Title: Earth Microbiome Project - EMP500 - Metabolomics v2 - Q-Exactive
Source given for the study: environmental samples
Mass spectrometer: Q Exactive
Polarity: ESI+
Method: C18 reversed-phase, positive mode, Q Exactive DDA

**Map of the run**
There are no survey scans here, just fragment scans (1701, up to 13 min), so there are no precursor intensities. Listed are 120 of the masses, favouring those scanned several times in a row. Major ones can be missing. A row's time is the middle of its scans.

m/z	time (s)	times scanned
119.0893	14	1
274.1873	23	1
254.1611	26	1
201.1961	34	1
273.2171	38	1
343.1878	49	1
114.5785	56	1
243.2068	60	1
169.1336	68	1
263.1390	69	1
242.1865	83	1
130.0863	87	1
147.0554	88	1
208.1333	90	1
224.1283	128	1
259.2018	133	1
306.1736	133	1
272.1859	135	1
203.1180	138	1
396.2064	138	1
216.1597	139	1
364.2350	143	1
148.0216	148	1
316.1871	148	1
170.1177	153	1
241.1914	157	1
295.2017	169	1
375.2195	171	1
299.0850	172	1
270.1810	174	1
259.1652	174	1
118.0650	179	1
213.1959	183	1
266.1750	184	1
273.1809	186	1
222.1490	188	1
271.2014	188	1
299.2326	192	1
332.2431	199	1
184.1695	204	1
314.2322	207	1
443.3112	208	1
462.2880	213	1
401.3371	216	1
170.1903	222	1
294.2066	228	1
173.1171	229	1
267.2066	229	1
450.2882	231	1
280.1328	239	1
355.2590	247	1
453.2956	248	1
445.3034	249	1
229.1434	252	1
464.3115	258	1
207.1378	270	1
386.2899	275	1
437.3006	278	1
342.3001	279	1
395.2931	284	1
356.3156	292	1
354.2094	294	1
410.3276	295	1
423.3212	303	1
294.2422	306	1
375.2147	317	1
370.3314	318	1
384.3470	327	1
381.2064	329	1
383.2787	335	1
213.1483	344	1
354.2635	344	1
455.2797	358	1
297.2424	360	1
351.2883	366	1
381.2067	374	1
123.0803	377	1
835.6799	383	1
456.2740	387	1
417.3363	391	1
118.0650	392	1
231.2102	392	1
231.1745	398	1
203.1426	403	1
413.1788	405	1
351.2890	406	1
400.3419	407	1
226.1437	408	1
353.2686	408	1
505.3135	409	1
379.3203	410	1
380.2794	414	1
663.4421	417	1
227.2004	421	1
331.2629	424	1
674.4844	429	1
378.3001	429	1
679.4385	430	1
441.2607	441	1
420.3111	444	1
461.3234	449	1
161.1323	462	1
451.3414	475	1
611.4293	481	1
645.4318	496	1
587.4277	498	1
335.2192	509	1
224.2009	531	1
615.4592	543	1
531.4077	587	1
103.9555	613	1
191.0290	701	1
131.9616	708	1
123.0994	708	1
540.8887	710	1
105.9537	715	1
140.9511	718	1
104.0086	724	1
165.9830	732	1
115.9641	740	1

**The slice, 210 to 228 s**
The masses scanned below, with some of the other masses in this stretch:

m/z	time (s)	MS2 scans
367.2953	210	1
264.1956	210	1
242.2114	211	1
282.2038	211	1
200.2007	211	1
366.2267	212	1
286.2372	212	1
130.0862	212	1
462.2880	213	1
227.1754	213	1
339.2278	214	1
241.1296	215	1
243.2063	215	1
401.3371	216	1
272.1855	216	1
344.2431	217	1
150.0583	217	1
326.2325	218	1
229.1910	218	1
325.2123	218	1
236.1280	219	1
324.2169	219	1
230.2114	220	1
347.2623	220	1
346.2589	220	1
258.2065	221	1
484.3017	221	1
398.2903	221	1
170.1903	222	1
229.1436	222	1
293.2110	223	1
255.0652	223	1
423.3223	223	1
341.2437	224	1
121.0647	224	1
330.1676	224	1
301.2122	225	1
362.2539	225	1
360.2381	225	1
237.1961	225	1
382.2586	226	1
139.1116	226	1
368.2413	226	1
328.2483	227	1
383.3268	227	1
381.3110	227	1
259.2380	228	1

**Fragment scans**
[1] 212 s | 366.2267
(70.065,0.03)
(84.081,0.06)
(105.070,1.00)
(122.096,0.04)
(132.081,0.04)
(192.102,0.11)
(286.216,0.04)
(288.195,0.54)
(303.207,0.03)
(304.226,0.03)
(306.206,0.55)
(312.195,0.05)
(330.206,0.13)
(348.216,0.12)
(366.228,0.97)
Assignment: Ion formula probably C20H32NO5+.
Peak assignments:
366.228 C20H32NO5+ precursor
348.216 C20H30NO4+ (H2O lost)
330.206 C20H28NO3+ (2 H2O lost)
312.195 C20H26NO2+ (3 H2O lost)
306.206 C18H28NO3+ (C2H4O2 lost)
288.195 C18H26NO2+ (C2H6O3 lost)
192.102 C11H14NO2+
105.070 C8H9+
84.081 C5H10N+

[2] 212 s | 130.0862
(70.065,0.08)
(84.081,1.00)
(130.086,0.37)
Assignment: Likely formula C6H11NO2 ([M+H]+, ion C6H12NO2+).
Peak assignments:
130.086 C6H12NO2+ precursor
84.081 C5H10N+ (CH2O2 lost)
70.065 C4H8N+ (C2H4O2 lost)

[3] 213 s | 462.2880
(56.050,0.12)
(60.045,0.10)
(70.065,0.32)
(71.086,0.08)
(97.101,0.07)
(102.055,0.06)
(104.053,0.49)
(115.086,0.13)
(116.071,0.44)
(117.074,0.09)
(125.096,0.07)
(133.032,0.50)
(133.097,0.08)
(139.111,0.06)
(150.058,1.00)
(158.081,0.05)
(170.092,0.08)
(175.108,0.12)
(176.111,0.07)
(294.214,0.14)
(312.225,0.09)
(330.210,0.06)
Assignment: Ion formula probably C23H44NO6S+.
Peak assignments:
330.210 C17H32NO3S+
158.081 C7H12NO3+
150.058 C5H12NO2S+
139.111 C9H15O+
133.032 C5H9O2S+
125.096 C8H13O+
116.071 C5H10NO2+
104.053 C4H10NS+
102.055 C4H8NO2+
97.101 C7H13+
71.086 C5H11+
70.065 C4H8N+
60.045 C2H6NO+
56.050 C3H6N+

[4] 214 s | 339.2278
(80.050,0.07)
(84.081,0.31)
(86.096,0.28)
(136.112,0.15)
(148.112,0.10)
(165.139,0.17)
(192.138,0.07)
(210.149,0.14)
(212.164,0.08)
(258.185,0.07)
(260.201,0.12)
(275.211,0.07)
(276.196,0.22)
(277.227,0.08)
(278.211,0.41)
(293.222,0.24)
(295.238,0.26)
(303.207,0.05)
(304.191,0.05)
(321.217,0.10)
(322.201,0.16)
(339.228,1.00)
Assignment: Likely formula C18H30N2O4 ([M+H]+, ion C18H31N2O4+).
Peak assignments:
339.228 C18H31N2O4+ precursor
322.201 C18H28NO4+ (NH3 lost)
321.217 C18H29N2O3+ (H2O lost)
304.191 C18H26NO3+ (H2O + NH3 lost)
303.207 C18H27N2O2+ (2 H2O lost)
295.238 C17H31N2O2+ (CO2 lost)
293.222 C17H29N2O2+ (CH2O2 lost)
278.211 C17H28NO2+ (CH3NO2 lost)
277.227 C17H29N2O+ (CH2O3 lost)
276.196 C17H26NO2+ (CH5NO2 lost)
275.211 C17H27N2O+ (CH2O2 + H2O lost)
260.201 C17H26NO+ (CH5NO3 lost)
258.185 C17H24NO+
212.164 C12H22NO2+
210.149 C12H20NO2+
192.138 C12H18NO+
165.139 C10H17N2+
148.112 C10H14N+
136.112 C9H14N+
86.096 C5H12N+
84.081 C5H10N+
80.050 C5H6N+

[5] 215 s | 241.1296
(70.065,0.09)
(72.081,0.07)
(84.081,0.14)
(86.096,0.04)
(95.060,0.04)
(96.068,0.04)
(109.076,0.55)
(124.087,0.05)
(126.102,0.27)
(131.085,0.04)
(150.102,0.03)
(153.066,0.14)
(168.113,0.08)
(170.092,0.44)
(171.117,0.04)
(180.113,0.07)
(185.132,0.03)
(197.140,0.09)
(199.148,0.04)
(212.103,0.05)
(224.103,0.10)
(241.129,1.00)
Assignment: [M+H]+ of C10H16N4O3. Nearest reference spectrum Anserine, Cn1cncc1CC(N=C(O)CCN)C(=O)O; the fit is partial, so an isomer is as likely.
Peak assignments:
241.129 C10H17N4O3+ precursor
224.103 C10H14N3O3+ (NH3 lost)
212.103 C9H14N3O3+ (CH3N lost)
197.140 C9H17N4O+ (CO2 lost)
180.113 C9H14N3O+ (CH3NO2 lost)
170.092 C7H12N3O2+ (C3H5NO lost)
168.113 C8H14N3O+ (C2H3NO2 lost)
153.066 C7H9N2O2+ (C3H8N2O lost)
150.102 C8H12N3+ (C2H5NO3 lost)
126.102 C6H12N3+
124.087 C6H10N3+
109.076 C6H9N2+
95.060 C5H7N2+

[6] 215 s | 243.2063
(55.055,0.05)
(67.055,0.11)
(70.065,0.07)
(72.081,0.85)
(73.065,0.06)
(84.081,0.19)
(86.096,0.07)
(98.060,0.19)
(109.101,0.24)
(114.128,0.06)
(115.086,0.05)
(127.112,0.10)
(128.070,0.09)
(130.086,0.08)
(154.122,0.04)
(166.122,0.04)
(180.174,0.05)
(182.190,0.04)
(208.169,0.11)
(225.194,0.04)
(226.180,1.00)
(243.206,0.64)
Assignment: Ion formula probably C13H27N2O2+.
Peak assignments:
243.206 C13H27N2O2+ precursor
226.180 C13H24NO2+ (NH3 lost)
208.169 C13H22NO+ (H2O + NH3 lost)
180.174 C12H22N+ (CH5NO2 lost)
166.122 C10H16NO+
154.122 C9H16NO+ (C4H11NO lost)
130.086 C6H12NO2+
128.070 C6H10NO2+
127.112 C8H15O+
115.086 C5H11N2O+
114.128 C7H16N+
109.101 C8H13+
98.060 C5H8NO+
86.096 C5H12N+
84.081 C5H10N+
73.065 C4H9O+
72.081 C4H10N+
70.065 C4H8N+
67.055 C5H7+
55.055 C4H7+

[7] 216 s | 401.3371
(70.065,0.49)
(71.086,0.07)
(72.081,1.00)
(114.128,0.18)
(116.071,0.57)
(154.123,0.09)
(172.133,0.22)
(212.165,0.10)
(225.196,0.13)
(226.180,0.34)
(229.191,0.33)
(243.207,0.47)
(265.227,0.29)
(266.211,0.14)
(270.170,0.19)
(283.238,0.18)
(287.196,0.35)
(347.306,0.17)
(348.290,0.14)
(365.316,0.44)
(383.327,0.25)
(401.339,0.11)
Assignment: Likely formula C22H44N2O4 ([M+H]+, ion C22H45N2O4+).
Peak assignments:
401.339 C22H45N2O4+ precursor
383.327 C22H43N2O3+ (H2O lost)
365.316 C22H41N2O2+ (2 H2O lost)
348.290 C22H38NO2+ (2 H2O + NH3 lost)
347.306 C22H39N2O+ (3 H2O lost)
287.196 C14H27N2O4+
283.238 C16H31N2O2+
243.207 C13H27N2O2+
229.191 C12H25N2O2+
226.180 C13H24NO2+
225.196 C13H25N2O+
212.165 C12H22NO2+
172.133 C9H18NO2+
154.123 C9H16NO+
116.071 C5H10NO2+
114.128 C7H16N+
72.081 C4H10N+
71.086 C5H11+
70.065 C4H8N+

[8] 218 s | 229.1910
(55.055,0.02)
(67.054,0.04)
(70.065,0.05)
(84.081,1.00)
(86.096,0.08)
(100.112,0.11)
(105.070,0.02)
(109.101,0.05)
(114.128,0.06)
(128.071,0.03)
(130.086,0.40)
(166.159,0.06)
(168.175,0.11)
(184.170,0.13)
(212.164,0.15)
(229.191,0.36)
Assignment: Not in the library, but it fragments like N-Methyllysine (CNCCCCC(N)C(=O)O) offset by +68.0626 = +C5H8. So [M+H]+ of C12H24N2O2. The link is tentative.
Peak assignments:
229.191 C12H25N2O2+ precursor
212.164 C12H22NO2+ (NH3 lost)
184.170 C11H22NO+ (CH3NO lost)
168.175 C11H22N+ (CH3NO2 lost)
166.159 C11H20N+ (CH5NO2 lost)
130.086 C6H12NO2+ (C6H13N lost)
100.112 C6H14N+
84.081 C5H10N+
70.065 C4H8N+
67.054 C5H7+

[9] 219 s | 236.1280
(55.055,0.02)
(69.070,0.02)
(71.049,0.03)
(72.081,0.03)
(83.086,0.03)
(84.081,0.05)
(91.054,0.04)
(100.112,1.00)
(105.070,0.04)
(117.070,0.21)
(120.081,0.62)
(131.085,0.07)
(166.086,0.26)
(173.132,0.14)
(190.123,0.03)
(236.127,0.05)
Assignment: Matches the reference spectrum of Phe-C4:0. Formula C13H17NO3, ion [M+H]+, structure CCCC(=O)NC(Cc1ccccc1)C(=O)O.
Peak assignments:
236.127 C13H18NO3+ precursor
190.123 C12H16NO+ (CH2O2 lost)
166.086 C9H12NO2+ from *NC(Cc1ccccc1)C(=O)O
131.085 C10H11+
120.081 C8H10N+ phenylalanine immonium
117.070 C9H9+
105.070 C8H9+
100.112 C6H14N+
91.054 C7H7+ benzyl/tropylium
84.081 C5H10N+
83.086 C6H11+
72.081 C4H10N+
71.049 C4H7O+ from *C(=O)CCC
69.070 C5H9+
55.055 C4H7+

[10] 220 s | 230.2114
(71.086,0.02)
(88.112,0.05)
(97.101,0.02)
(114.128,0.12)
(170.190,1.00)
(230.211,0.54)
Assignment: Likely formula C13H27NO2 ([M+H]+, ion C13H28NO2+).
Peak assignments:
230.211 C13H28NO2+ precursor
170.190 C11H24N+ (C2H4O2 lost)
114.128 C7H16N+
88.112 C5H14N+

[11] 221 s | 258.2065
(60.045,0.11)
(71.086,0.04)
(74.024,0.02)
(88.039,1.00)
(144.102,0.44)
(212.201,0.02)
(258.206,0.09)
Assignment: Likely formula C14H27NO3 ([M+H]+, ion C14H28NO3+).
Peak assignments:
258.206 C14H28NO3+ precursor
144.102 C7H14NO2+
88.039 C3H6NO2+
71.086 C5H11+
60.045 C2H6NO+

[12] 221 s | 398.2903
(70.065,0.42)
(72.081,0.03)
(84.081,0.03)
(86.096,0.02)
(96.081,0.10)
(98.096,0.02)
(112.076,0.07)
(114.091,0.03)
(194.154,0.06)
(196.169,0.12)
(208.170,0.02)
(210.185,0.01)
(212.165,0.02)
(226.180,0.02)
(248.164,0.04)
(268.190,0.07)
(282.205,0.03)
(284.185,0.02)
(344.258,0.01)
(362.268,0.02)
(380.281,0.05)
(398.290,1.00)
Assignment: Ion formula probably C22H40NO5+.
Peak assignments:
398.290 C22H40NO5+ precursor
362.268 C22H36NO3+ (2 H2O lost)
282.205 C16H28NO3+
268.190 C15H26NO3+
226.180 C13H24NO2+
212.165 C12H22NO2+
196.169 C12H22NO+
194.154 C12H20NO+
114.091 C6H12NO+
112.076 C6H10NO+
98.096 C6H12N+
96.081 C6H10N+
84.081 C5H10N+
72.081 C4H10N+
70.065 C4H8N+

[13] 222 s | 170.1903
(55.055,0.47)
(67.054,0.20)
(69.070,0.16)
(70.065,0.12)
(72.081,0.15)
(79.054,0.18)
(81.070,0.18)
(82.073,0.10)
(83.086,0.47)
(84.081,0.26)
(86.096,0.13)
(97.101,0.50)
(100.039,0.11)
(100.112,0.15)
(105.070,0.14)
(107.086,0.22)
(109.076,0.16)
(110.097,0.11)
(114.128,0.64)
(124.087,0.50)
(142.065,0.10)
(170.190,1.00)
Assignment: Likely formula C11H23N ([M+H]+, ion C11H24N+). Likely class: Organonitrogen compounds.
Peak assignments:
170.190 C11H24N+ precursor
114.128 C7H16N+ (C4H8 lost)
100.112 C6H14N+ (C5H10 lost)
97.101 C7H13+ (C4H11N lost)
86.096 C5H12N+ (C6H12 lost)
84.081 C5H10N+ (C6H14 lost)
83.086 C6H11+ (C5H13N lost)
81.070 C6H9+
72.081 C4H10N+ (C7H14 lost)
70.065 C4H8N+
69.070 C5H9+
67.054 C5H7+
55.055 C4H7+

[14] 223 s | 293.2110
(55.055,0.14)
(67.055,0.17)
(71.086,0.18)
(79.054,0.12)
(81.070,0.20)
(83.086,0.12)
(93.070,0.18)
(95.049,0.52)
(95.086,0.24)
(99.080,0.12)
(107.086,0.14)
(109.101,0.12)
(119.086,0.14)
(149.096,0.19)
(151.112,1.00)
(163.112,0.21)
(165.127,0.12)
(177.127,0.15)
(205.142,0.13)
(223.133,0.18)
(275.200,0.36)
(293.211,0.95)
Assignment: The ion is C18H29O3+.
Peak assignments:
293.211 C18H29O3+ precursor
275.200 C18H27O2+ (H2O lost)
223.133 C13H19O3+ (C5H10 lost)
177.127 C12H17O+
165.127 C11H17O+
163.112 C11H15O+
151.112 C10H15O+
149.096 C10H13O+
119.086 C9H11+
109.101 C8H13+
107.086 C8H11+
99.080 C6H11O+
95.086 C7H11+
95.049 C6H7O+
93.070 C7H9+
83.086 C6H11+
81.070 C6H9+
79.054 C6H7+
71.086 C5H11+
67.055 C5H7+
55.055 C4H7+

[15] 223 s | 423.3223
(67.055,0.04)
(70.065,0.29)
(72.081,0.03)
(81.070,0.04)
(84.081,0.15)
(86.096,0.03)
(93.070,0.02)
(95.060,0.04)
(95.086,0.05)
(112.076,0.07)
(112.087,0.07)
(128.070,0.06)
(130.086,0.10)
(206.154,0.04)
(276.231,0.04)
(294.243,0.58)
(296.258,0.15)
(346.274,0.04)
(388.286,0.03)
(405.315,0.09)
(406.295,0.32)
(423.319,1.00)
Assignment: Ion formula probably C24H43N2O4+.
Peak assignments:
423.319 C24H43N2O4+ precursor
406.295 C24H40NO4+ (NH3 lost)
346.274 C22H36NO2+ (C2H7NO2 lost)
296.258 C18H34NO2+
294.243 C18H32NO2+
276.231 C18H30NO+
206.154 C13H20NO+
130.086 C6H12NO2+
128.070 C6H10NO2+
112.076 C6H10NO+
95.086 C7H11+
95.060 C5H7N2+
93.070 C7H9+
86.096 C5H12N+
84.081 C5H10N+
81.070 C6H9+
72.081 C4H10N+
70.065 C4H8N+
67.055 C5H7+

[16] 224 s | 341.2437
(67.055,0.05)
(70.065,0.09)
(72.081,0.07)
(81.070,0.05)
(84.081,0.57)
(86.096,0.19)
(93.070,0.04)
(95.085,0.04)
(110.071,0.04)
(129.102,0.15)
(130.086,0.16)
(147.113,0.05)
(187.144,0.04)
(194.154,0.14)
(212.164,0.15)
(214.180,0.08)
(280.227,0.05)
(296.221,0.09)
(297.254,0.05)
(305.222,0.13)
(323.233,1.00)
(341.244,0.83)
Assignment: The ion is C18H33N2O4+.
Peak assignments:
341.244 C18H33N2O4+ precursor
323.233 C18H31N2O3+ (H2O lost)
305.222 C18H29N2O2+ (2 H2O lost)
297.254 C17H33N2O2+ (CO2 lost)
296.221 C17H30NO3+ (CH3NO lost)
280.227 C17H30NO2+ (CH3NO2 lost)
214.180 C12H24NO2+
212.164 C12H22NO2+
194.154 C12H20NO+
187.144 C9H19N2O2+
147.113 C6H15N2O2+
130.086 C6H12NO2+
129.102 C6H13N2O+
95.085 C7H11+
86.096 C5H12N+
84.081 C5H10N+
81.070 C6H9+
72.081 C4H10N+
70.065 C4H8N+
67.055 C5H7+

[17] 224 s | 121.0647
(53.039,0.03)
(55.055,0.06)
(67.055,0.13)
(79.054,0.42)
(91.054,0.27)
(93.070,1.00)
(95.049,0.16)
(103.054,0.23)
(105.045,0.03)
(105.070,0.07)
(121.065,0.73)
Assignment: The ion is C8H9O+. Likely class: Benzene and substituted derivatives.
Peak assignments:
121.065 C8H9O+ precursor
103.054 C8H7+ (H2O lost)
95.049 C6H7O+ (C2H2 lost)
93.070 C7H9+ (CO lost)
91.054 C7H7+ (CH2O lost)
79.054 C6H7+ (C2H2O lost)
67.055 C5H7+ (C3H2O lost)
55.055 C4H7+ (C4H2O lost)

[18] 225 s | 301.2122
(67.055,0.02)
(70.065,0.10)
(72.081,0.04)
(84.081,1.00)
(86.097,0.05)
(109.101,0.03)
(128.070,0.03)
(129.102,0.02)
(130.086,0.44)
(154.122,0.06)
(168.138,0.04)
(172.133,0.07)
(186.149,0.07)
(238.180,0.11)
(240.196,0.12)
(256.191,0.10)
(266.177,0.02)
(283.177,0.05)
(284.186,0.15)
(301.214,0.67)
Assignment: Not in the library, but it fragments like Lys-C8:0 (CCCCCCCC(=O)NC(CCCCN)C(=O)O) offset by +27.9949 = +CO. Likely C15H28N2O4, observed as [M+H]+. The formula is firmer than the structure.
Peak assignments:
301.214 C15H29N2O4+ precursor
284.186 C15H26NO4+ (NH3 lost)
256.191 C14H26NO3+ (CH3NO lost)
238.180 C14H24NO2+ (CH5NO2 lost)
172.133 C9H18NO2+
168.138 C10H18NO+
154.122 C9H16NO+
130.086 C6H12NO2+
129.102 C6H13N2O+
128.070 C6H10NO2+
109.101 C8H13+
86.097 C5H12N+
84.081 C5H10N+
72.081 C4H10N+
70.065 C4H8N+
67.055 C5H7+

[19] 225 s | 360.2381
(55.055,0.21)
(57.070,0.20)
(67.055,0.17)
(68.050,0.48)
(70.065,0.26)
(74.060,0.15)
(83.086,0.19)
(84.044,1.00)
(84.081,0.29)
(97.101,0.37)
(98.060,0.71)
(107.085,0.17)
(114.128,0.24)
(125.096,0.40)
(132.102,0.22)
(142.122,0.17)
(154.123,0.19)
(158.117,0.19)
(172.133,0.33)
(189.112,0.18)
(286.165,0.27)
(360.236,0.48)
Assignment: Likely formula C18H33NO6 ([M+H]+, ion C18H34NO6+).
Peak assignments:
360.236 C18H34NO6+ precursor
286.165 C14H24NO5+ (C4H10O lost)
189.112 C9H17O4+
172.133 C9H18NO2+
158.117 C8H16NO2+
154.123 C9H16NO+
142.122 C8H16NO+
132.102 C6H14NO2+
125.096 C8H13O+
114.128 C7H16N+
107.085 C8H11+
98.060 C5H8NO+
97.101 C7H13+
84.081 C5H10N+
84.044 C4H6NO+
83.086 C6H11+
74.060 C3H8NO+
70.065 C4H8N+
68.050 C4H6N+
67.055 C5H7+
57.070 C4H9+
55.055 C4H7+

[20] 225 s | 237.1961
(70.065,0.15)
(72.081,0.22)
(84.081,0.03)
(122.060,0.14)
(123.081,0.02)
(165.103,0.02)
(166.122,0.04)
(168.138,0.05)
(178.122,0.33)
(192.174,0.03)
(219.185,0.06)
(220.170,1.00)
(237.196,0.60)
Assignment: Likely formula C14H24N2O ([M+H]+, ion C14H25N2O+).
Peak assignments:
237.196 C14H25N2O+ precursor
220.170 C14H22NO+ (NH3 lost)
219.185 C14H23N2+ (H2O lost)
178.122 C11H16NO+ (C3H9N lost)
168.138 C10H18NO+ (C4H7N lost)
166.122 C10H16NO+ (C4H9N lost)
122.060 C7H8NO+
72.081 C4H10N+
70.065 C4H8N+

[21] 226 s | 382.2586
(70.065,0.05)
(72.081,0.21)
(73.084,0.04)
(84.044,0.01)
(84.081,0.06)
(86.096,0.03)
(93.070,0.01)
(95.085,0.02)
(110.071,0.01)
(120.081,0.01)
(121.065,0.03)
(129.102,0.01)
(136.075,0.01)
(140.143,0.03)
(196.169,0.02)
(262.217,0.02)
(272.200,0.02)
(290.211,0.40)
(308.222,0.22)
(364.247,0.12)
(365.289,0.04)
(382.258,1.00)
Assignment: Likely formula C21H35NO5 ([M+H]+, ion C21H36NO5+).
Peak assignments:
382.258 C21H36NO5+ precursor
364.247 C21H34NO4+ (H2O lost)
308.222 C18H30NO3+ (C3H6O2 lost)
290.211 C18H28NO2+ (C3H8O3 lost)
262.217 C17H28NO+
196.169 C12H22NO+
140.143 C9H18N+
121.065 C8H9O+
86.096 C5H12N+
84.081 C5H10N+
72.081 C4H10N+
70.065 C4H8N+
Candidates for C21H35NO5 [M+H]+, with the chance of each:
O=C(CCCCCCCCCCCNc1ccc(O)cc1)OCC(O)CO (in silico) (0.14)
2,3-dihydroxypropyl 4-(11-hydroxyundecylamino)benzoate, O=C(OCC(O)CO)c1ccc(NCCCCCCCCCCCO)cc1 (0.09)
not listed (0.77)

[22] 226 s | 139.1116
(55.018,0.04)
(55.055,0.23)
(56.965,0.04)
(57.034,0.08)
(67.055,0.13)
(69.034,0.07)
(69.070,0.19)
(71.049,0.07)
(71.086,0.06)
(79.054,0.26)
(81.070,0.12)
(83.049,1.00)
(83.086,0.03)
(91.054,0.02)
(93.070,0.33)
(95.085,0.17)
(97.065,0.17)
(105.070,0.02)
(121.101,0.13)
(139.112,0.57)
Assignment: The ion is C9H15O+.
Peak assignments:
139.112 C9H15O+ precursor
97.065 C6H9O+ (C3H6 lost)
95.085 C7H11+ (C2H4O lost)
93.070 C7H9+ (C2H6O lost)
83.049 C5H7O+ (C4H8 lost)
81.070 C6H9+ (C3H6O lost)
79.054 C6H7+ (C3H8O lost)
71.086 C5H11+ (C4H4O lost)
71.049 C4H7O+ (C5H8 lost)
69.070 C5H9+ (C4H6O lost)
69.034 C4H5O+ (C5H10 lost)
67.055 C5H7+ (C4H8O lost)
57.034 C3H5O+ (C6H10 lost)
55.055 C4H7+ (C5H8O lost)

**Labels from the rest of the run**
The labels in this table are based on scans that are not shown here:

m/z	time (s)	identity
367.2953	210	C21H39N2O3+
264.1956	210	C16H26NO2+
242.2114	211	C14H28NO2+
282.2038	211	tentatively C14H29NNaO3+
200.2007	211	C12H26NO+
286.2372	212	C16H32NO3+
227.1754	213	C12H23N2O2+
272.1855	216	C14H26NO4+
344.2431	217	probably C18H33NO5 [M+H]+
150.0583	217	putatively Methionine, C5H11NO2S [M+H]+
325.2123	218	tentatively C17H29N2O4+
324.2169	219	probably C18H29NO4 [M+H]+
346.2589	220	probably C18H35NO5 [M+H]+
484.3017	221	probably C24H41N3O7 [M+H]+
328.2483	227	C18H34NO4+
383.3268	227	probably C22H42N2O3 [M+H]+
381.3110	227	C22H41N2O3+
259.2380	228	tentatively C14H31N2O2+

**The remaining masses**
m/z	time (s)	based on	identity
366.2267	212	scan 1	tentatively C20H32NO5+
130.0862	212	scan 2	probably C6H11NO2 [M+H]+
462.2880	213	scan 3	tentatively C23H44NO6S+
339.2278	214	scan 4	probably C18H30N2O4 [M+H]+
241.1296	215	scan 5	tentatively Anserine or an isomer, C10H16N4O3 [M+H]+
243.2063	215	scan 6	tentatively C13H27N2O2+
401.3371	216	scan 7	probably C22H44N2O4 [M+H]+
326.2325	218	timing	probably [M+H-H2O]+ of the molecule that gives 344.2431 (C18H33NO5)
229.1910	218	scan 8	probably C12H24N2O2 [M+H]+
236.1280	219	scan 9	putatively Phe-C4:0, C13H17NO3 [M+H]+
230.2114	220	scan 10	probably C13H27NO2 [M+H]+
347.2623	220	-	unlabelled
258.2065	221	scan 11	probably C14H27NO3 [M+H]+
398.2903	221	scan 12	tentatively C22H40NO5+
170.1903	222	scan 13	probably C11H23N [M+H]+
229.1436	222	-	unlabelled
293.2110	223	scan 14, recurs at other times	C18H29O3+ (perhaps background, or a peak's tail)
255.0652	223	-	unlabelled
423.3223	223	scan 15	tentatively C24H43N2O4+
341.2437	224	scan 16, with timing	probably [M+NH4]+ of the molecule that gives 324.2169 (C18H29NO4)
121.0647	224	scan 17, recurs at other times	C8H9O+ (perhaps background, or a peak's tail)
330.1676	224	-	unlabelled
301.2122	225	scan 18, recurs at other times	probably C15H28N2O4 [M+H]+ (perhaps background, or a peak's tail)
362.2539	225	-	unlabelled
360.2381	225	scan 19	probably C18H33NO6 [M+H]+
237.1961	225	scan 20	probably C14H24N2O [M+H]+
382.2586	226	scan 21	probably C21H35NO5 [M+H]+
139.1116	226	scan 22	C9H15O+
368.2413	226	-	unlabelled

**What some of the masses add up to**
- At 217 s, 2 masses probably come from one molecule, C18H33NO5: 344.2431 [M+H]+ and 326.2325 [M+H-H2O]+.
- At 219 s, 2 masses probably come from one molecule, C18H29NO4: 324.2169 [M+H]+ and 341.2437 [M+NH4]+.